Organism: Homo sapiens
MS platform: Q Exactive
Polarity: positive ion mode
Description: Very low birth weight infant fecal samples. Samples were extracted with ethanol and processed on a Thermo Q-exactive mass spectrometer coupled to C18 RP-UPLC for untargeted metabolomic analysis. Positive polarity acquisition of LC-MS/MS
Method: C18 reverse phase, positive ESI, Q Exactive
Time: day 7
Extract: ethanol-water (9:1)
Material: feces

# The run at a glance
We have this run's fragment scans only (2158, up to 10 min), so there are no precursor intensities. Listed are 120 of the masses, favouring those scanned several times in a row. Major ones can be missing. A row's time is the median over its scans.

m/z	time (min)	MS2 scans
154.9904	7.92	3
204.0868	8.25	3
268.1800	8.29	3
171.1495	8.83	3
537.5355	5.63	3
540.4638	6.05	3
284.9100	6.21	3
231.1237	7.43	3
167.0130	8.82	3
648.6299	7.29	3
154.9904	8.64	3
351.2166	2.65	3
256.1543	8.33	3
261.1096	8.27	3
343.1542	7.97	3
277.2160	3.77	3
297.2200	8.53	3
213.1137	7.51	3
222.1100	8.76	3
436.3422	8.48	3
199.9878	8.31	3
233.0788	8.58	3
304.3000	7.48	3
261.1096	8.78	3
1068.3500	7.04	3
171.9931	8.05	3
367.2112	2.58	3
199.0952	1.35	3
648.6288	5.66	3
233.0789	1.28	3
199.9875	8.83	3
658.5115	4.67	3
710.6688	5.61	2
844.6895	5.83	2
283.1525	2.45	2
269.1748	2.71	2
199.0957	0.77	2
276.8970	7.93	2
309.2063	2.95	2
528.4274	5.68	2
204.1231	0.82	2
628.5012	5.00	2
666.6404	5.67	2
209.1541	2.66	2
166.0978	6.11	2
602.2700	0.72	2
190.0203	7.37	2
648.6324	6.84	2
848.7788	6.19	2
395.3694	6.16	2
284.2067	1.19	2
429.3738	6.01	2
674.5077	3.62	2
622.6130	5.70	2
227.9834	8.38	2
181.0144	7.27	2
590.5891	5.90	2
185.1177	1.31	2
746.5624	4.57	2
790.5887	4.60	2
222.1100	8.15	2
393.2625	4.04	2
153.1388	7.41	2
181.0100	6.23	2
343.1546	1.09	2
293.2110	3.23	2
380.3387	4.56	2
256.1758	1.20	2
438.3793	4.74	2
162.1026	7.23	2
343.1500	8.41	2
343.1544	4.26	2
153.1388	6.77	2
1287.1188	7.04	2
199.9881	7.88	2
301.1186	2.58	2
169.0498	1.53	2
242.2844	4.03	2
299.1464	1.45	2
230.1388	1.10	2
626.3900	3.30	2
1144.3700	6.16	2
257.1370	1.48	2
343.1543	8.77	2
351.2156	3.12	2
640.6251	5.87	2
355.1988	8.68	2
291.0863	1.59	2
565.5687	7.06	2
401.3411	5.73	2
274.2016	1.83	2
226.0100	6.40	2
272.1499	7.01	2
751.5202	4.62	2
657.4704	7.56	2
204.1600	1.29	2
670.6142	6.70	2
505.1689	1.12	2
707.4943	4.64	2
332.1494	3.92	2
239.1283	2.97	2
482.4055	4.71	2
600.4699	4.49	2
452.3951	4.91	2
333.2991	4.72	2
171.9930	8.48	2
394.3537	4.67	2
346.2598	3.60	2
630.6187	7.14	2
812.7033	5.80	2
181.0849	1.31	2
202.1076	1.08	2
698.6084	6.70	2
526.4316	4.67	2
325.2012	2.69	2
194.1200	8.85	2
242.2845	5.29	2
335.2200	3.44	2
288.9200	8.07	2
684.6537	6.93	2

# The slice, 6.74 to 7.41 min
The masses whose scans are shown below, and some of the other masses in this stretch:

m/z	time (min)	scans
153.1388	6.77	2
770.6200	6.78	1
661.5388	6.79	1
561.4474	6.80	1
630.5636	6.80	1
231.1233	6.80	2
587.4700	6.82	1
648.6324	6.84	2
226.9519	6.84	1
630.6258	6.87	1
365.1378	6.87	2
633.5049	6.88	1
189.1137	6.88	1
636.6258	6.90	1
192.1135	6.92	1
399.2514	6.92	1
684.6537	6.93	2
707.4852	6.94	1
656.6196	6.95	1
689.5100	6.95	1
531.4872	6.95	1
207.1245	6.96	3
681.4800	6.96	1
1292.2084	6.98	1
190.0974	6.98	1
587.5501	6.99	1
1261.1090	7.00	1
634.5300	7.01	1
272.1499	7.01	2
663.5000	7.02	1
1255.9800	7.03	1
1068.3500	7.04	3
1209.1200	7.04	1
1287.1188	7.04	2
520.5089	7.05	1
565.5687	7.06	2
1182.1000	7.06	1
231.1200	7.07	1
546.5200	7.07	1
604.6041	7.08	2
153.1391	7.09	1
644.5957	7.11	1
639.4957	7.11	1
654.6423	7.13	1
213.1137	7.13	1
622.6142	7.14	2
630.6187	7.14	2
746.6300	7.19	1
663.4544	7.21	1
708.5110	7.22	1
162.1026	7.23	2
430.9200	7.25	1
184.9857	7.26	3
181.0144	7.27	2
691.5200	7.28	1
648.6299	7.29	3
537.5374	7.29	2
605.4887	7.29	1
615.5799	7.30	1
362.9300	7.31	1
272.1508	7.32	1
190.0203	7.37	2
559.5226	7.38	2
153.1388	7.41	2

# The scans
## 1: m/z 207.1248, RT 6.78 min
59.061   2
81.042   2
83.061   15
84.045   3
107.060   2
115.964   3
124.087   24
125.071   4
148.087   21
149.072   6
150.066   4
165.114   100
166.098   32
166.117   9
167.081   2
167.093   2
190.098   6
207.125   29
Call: Ion formula C10H15N4O+; adduct and structure open.
Peak assignments:
207.125 C10H15N4O+ (precursor)
190.098 C10H12N3O+ (NH3 lost)
166.098 C8H12N3O+ (C2H3N lost)
165.114 C8H13N4+ (C2H2O lost)
150.066 C7H8N3O+ (C3H7N lost)
149.072 C8H9N2O+ (C2H6N2 lost)
148.087 C8H10N3+ (C2H5NO lost)
124.087 C6H10N3+ (C4H5NO lost)
83.061 C4H7N2+ (C6H8N2O lost)

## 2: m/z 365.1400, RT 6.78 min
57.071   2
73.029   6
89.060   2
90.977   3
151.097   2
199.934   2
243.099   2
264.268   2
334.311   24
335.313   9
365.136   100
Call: By mass alone: 89.060 C4H9O2+, 73.029 C3H5O2+, 57.071 C4H9+.

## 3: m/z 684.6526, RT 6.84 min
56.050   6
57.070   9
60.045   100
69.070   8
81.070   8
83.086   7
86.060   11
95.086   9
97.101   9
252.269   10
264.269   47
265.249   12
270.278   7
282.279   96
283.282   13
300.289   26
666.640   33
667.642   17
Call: Ion formula C42H86NO5+; adduct and structure open. Likely class: Sphingolipids.
Peak assignments:
666.640 C42H84NO4+ (H2O lost)
300.289 C18H38NO2+
282.279 C18H36NO+
270.278 C17H36NO+
264.269 C18H34N+
252.269 C17H34N+
97.101 C7H13+
95.086 C7H11+
86.060 C4H8NO+
83.086 C6H11+
81.070 C6H9+
69.070 C5H9+
60.045 C2H6NO+
57.070 C4H9+
56.050 C3H6N+

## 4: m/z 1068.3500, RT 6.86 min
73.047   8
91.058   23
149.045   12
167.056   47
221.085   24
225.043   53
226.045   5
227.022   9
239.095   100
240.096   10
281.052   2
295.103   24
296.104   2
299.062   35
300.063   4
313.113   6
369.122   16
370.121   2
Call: Likely siloxane background ion.

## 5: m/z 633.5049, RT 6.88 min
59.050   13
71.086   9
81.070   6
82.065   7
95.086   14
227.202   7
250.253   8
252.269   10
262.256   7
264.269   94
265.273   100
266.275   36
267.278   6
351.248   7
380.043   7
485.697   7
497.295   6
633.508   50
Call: Ion formula probably C34H69N2O8+.

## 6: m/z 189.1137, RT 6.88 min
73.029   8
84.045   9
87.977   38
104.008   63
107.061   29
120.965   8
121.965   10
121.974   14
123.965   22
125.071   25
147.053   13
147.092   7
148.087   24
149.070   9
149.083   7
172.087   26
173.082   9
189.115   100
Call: Ion formula probably C10H13N4+.

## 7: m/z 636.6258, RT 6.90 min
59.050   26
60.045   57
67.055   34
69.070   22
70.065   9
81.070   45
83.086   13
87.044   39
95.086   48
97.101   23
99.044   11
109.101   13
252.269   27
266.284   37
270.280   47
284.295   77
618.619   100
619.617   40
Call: Lipid Cer 41:1;O2 (C41H81NO3, [M+H]+); chains and positions are not fixed.
Peak assignments:
618.619 C41H80NO2+ (H2O lost)
284.295 C18H38NO+
270.280 C17H36NO+
266.284 C18H36N+
252.269 C17H34N+
109.101 C8H13+
99.044 C5H7O2+
97.101 C7H13+
95.086 C7H11+
87.044 C4H7O2+
83.086 C6H11+
81.070 C6H9+
70.065 C4H8N+
69.070 C5H9+
67.055 C5H7+
60.045 C2H6NO+
59.050 C3H7O+

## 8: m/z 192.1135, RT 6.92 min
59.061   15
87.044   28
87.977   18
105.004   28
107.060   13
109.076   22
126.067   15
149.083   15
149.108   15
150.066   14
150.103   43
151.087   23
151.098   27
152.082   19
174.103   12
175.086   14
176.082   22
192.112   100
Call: Ion formula probably C10H14N3O+.
Peak assignments:
192.112 C10H14N3O+ (precursor)
176.082 C9H10N3O+ (CH4 lost)
175.086 C10H11N2O+ (NH3 lost)
174.103 C10H12N3+ (H2O lost)
152.082 C7H10N3O+ (C3H4 lost)
151.087 C8H11N2O+ (C2H3N lost)
150.103 C8H12N3+ (C2H2O lost)
150.066 C7H8N3O+ (C3H6 lost)
149.108 C9H13N2+ (HNCO lost)
126.067 C5H8N3O+ (C5H6 lost)
109.076 C6H9N2+ (C4H5NO lost)
107.060 C6H7N2+ (C4H7NO lost)
59.061 C2H7N2+ (C8H7NO lost)

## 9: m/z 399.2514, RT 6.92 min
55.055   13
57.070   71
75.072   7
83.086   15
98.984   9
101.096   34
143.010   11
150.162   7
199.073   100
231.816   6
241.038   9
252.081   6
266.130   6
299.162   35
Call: Best structure, with high confidence: Tri(butoxyethyl)phosphate, CCCCOCCOP(=O)(OCCOCCCC)OCCOCCCC (C18H39O7P, [M+H]+). Likely class: Organic phosphoric acids and derivatives.
Possible structures for C18H39O7P [M+H]+ (probability):
Tri(butoxyethyl)phosphate, CCCCOCCOP(=O)(OCCOCCCC)OCCOCCCC 96%
something else 4%
Peak assignments:
299.162 C12H28O6P+ from *OP(=O)(OCCOCCCC)OCCOCCCC
199.073 C6H16O5P+
143.010 C2H8O5P+
101.096 C6H13O+ from *CCOCCCC
98.984 H4O4P+
83.086 C6H11+
57.070 C4H9+ from *CCCC
55.055 C4H7+

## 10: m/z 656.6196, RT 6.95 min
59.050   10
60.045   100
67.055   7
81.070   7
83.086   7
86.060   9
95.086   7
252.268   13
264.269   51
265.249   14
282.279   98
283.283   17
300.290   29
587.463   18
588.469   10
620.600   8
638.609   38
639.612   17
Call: Ion formula C40H82NO5+; adduct and structure open.
Peak assignments:
638.609 C40H80NO4+ (H2O lost)
620.600 C40H78NO3+ (2 H2O lost)
300.290 C18H38NO2+
282.279 C18H36NO+
264.269 C18H34N+
252.268 C17H34N+
95.086 C7H11+
86.060 C4H8NO+
83.086 C6H11+
81.070 C6H9+
67.055 C5H7+
60.045 C2H6NO+
59.050 C3H7O+

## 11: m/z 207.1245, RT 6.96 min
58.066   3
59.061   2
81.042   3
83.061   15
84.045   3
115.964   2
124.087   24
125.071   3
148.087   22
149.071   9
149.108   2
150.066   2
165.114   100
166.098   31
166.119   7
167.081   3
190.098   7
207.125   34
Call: Ion formula C10H15N4O+; adduct and structure open.
Peak assignments:
207.125 C10H15N4O+ (precursor)
190.098 C10H12N3O+ (NH3 lost)
166.098 C8H12N3O+ (C2H3N lost)
165.114 C8H13N4+ (C2H2O lost)
149.071 C8H9N2O+ (C2H6N2 lost)
148.087 C8H10N3+ (C2H5NO lost)
124.087 C6H10N3+ (C4H5NO lost)
83.061 C4H7N2+ (C6H8N2O lost)

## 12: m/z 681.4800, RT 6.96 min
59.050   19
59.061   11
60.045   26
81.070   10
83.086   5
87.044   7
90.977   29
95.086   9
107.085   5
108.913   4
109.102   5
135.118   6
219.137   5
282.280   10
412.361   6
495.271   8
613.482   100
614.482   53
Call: By mass alone: 135.118 C10H15+, 95.086 C7H11+, 87.044 C4H7O2+, 83.086 C6H11+, 81.070 C6H9+, 60.045 C2H6NO+, 59.061 C2H7N2+, 59.050 C3H7O+.

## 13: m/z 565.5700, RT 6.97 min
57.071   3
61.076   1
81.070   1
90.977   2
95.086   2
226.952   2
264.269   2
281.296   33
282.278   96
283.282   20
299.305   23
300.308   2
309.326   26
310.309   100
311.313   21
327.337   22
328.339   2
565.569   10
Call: [M+H]+ of C36H72N2O2; probably N-[2-(hexadecanoylamino)ethyl]octadecanamide, CCCCCCCCCCCCCCCCCC(=O)NCCNC(=O)CCCCCCCCCCCCCCC or a near isomer. Likely class: Fatty Acyls.
Peak assignments:
565.569 C36H73N2O2+ (precursor)
327.337 C20H43N2O+
310.309 C20H40NO+
309.326 C20H41N2+
299.305 C18H39N2O+
282.278 C18H36NO+
281.296 C18H37N2+

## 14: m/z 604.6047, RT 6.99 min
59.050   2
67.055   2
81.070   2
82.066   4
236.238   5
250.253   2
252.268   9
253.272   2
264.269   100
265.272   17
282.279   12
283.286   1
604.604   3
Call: Level 3: Cer 18:1;O2/22:0 | C40H79NO3 | [M+H-H2O]+.
Peak assignments:
604.604 C40H78NO2+ (precursor)
282.279 C18H36NO+
264.269 C18H34N+
252.268 C17H34N+
236.238 C16H30N+
82.066 C5H8N+

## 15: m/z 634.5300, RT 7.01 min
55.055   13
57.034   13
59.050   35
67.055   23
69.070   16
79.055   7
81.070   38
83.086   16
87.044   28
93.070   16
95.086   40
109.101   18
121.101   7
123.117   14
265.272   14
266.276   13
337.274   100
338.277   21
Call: By mass alone: 123.117 C9H15+, 121.101 C9H13+, 109.101 C8H13+, 95.086 C7H11+, 93.070 C7H9+, 87.044 C4H7O2+, 83.086 C6H11+, 81.070 C6H9+, 79.055 C6H7+, 69.070 C5H9+, 67.055 C5H7+, 59.050 C3H7O+, 57.034 C3H5O+, 55.055 C4H7+.

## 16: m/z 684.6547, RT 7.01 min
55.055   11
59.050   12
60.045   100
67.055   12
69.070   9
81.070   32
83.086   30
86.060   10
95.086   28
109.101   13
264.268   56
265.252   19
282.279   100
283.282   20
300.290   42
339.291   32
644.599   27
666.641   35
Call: Ion formula probably C42H86NO5+. This spectrum alone may not be enough to confirm it.
Peak assignments:
666.641 C42H84NO4+ (H2O lost)
339.291 C21H39O3+
300.290 C18H38NO2+
282.279 C18H36NO+
265.252 C18H33O+
264.268 C18H34N+
109.101 C8H13+
95.086 C7H11+
86.060 C4H8NO+
83.086 C6H11+
81.070 C6H9+
69.070 C5H9+
67.055 C5H7+
60.045 C2H6NO+
59.050 C3H7O+
55.055 C4H7+

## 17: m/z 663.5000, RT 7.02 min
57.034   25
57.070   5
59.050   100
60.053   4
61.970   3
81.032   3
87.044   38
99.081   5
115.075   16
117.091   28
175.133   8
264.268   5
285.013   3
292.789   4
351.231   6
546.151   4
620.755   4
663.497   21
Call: By mass alone: 87.044 C4H7O2+, 59.050 C3H7O+, 57.070 C4H9+, 57.034 C3H5O+.

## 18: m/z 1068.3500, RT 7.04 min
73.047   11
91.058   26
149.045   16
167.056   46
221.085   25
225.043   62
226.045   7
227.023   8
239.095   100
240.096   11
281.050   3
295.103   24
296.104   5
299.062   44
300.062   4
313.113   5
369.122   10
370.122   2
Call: Likely siloxane background ion.

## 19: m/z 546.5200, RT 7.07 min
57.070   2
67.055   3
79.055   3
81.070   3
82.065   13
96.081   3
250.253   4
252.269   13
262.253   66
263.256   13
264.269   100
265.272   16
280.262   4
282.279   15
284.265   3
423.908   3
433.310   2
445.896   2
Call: C36H68NO2+; most likely C36H69NO3 as [M+H-H2O]+. No structure assigned. Likely class: Sphingolipids.
Peak assignments:
282.279 C18H36NO+
264.269 C18H34N+
262.253 C18H32N+
252.269 C17H34N+
250.253 C17H32N+
82.065 C5H8N+

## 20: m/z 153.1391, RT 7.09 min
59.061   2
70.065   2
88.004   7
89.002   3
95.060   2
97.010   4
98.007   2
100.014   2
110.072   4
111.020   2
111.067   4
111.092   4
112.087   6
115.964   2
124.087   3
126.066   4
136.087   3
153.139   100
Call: Ion formula probably C9H17N2+. A better scan would help confirm this.

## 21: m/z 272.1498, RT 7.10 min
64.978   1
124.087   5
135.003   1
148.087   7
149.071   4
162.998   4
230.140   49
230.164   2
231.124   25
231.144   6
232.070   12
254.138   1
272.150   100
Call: Mass differences fit C2H2O to 230.140. Formula candidates: C13H22NO5+ 0.85. The first would be C13H21NO5 as [M+H]+. Assuming C13H22NO5+: fragment formulas: 231.124 C11H19O5+, 230.140 C11H20NO4+.

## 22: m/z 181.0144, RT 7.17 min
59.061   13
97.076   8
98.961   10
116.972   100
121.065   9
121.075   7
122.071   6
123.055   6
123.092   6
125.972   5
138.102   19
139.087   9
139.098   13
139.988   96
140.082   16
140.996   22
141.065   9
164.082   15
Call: Likely nickel adduct ion: NiC6H9N3+.

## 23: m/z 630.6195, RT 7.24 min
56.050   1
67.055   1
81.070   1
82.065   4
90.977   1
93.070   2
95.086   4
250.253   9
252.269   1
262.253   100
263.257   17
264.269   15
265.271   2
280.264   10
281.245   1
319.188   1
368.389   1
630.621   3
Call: Likely the lipid Cer 42:2;O2 (C42H81NO3, [M+H-H2O]+).
Peak assignments:
630.621 C42H80NO2+ (precursor)
280.264 C18H34NO+
264.269 C18H34N+
262.253 C18H32N+
250.253 C17H32N+

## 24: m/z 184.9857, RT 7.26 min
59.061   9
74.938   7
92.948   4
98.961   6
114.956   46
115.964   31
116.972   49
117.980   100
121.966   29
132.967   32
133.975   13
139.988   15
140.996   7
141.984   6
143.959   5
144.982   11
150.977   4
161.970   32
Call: Likely inorganic or metal-containing ion.

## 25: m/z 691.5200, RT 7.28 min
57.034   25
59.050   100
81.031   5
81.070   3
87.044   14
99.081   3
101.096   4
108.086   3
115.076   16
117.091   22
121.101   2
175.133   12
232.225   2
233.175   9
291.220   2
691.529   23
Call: By mass alone: 87.044 C4H7O2+, 59.050 C3H7O+, 57.034 C3H5O+.

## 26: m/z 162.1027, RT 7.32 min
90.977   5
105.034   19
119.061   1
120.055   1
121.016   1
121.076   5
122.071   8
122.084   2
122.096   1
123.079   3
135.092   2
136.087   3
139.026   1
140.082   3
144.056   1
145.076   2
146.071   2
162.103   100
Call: C9H12N3+; most likely C9H11N3 as [M+H]+. No structure assigned.

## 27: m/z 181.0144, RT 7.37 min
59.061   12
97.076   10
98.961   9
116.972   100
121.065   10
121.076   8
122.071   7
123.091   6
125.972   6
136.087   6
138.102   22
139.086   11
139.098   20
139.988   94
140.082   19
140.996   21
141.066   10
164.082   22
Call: Likely nickel adduct ion: NiC6H9N3+.

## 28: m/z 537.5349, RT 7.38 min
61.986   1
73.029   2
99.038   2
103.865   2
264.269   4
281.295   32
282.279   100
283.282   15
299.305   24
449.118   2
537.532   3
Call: Tentatively N-[2-(hexadecanoylamino)ethyl]hexadecanamide, CCCCCCCCCCCCCCCC(=O)NCCNC(=O)CCCCCCCCCCCCCCC or a related isomer (C34H68N2O2, [M+H]+). Likely class: Fatty Acyls.
Peak assignments:
537.532 C34H69N2O2+ (precursor)
299.305 C18H39N2O+
282.279 C18H36NO+
281.295 C18H37N2+
264.269 C18H34N+

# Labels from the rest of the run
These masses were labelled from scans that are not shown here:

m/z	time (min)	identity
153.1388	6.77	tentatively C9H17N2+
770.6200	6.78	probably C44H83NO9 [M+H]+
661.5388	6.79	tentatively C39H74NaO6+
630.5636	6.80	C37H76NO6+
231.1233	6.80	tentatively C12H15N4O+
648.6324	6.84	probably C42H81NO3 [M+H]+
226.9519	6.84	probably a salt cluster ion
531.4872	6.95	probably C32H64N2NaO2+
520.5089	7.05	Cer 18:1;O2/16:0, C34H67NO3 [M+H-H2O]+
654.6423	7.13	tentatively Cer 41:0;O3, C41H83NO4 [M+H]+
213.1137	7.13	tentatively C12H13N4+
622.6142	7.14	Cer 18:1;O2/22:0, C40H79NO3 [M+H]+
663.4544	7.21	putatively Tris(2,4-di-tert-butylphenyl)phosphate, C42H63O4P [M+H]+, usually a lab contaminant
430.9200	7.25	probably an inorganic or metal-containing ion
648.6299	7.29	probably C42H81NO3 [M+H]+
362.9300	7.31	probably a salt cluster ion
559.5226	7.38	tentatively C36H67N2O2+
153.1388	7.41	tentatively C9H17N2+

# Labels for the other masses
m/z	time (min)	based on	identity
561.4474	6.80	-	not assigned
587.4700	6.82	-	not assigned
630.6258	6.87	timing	probably [M+H-H2O]+ of the molecule that gives 648.6324 (C42H81NO3)
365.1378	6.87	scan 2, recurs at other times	not assigned (perhaps background, or a peak's tail)
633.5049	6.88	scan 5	tentatively C34H69N2O8+
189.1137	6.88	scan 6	tentatively C10H13N4+
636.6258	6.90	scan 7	Cer 41:1;O2, C41H81NO3 [M+H]+
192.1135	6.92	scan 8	tentatively C10H14N3O+
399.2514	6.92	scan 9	Tri(butoxyethyl)phosphate, C18H39O7P [M+H]+, usually a lab contaminant
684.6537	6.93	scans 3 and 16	C42H86NO5+
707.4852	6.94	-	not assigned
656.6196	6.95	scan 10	C40H82NO5+
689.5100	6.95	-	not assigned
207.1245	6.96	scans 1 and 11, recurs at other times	C10H15N4O+ (perhaps background, or a peak's tail)
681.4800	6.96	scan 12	not assigned
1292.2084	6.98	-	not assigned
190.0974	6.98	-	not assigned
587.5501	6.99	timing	probably [M+Na]+ of the molecule that gives 565.5687 (likely N-[2-(hexadecanoylamino)ethyl]octadecanamide or an isomer), usually a lab contaminant
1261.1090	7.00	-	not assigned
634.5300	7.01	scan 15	not assigned
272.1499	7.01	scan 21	not assigned
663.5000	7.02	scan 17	not assigned
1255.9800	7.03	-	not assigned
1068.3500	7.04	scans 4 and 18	probably a siloxane background ion
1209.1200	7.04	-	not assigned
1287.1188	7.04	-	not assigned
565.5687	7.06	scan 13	likely N-[2-(hexadecanoylamino)ethyl]octadecanamide or an isomer, C36H72N2O2 [M+H]+, usually a lab contaminant
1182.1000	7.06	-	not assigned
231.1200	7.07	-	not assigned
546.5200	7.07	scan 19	probably C36H69NO3 [M+H-H2O]+
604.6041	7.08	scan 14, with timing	probably [M+H-H2O]+ of the molecule that gives 622.6142 (Cer 18:1;O2/22:0)
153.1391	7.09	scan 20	tentatively C9H17N2+
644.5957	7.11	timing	probably [M+Na]+ of the molecule that gives 622.6142 (Cer 18:1;O2/22:0)
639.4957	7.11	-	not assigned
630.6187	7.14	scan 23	likely Cer 42:2;O2, C42H81NO3 [M+H-H2O]+
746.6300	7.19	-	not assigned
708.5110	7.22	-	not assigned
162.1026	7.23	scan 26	probably C9H11N3 [M+H]+
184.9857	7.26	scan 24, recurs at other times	probably an inorganic or metal-containing ion (perhaps background, or a peak's tail)
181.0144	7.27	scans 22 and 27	probably a nickel adduct ion
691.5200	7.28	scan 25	not assigned
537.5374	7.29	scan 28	tentatively N-[2-(hexadecanoylamino)ethyl]hexadecanamide or an isomer, C34H68N2O2 [M+H]+, usually a lab contaminant
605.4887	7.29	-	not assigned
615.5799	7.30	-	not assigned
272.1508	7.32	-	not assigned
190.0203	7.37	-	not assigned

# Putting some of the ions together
- At 6.84 min, 2 masses probably come from one molecule, C42H81NO3: 648.6324 [M+H]+ and 630.6258 [M+H-H2O]+.
- At 7.06 min, 2 masses probably come from one molecule, likely N-[2-(hexadecanoylamino)ethyl]octadecanamide or an isomer (C36H72N2O2), usually a lab contaminant: 565.5687 [M+H]+ and 587.5501 [M+Na]+.
- At 7.14 min, 3 masses probably come from one molecule, Cer 18:1;O2/22:0 (C40H79NO3): 622.6142 [M+H]+, 644.5957 [M+Na]+ and 604.6041 [M+H-H2O]+.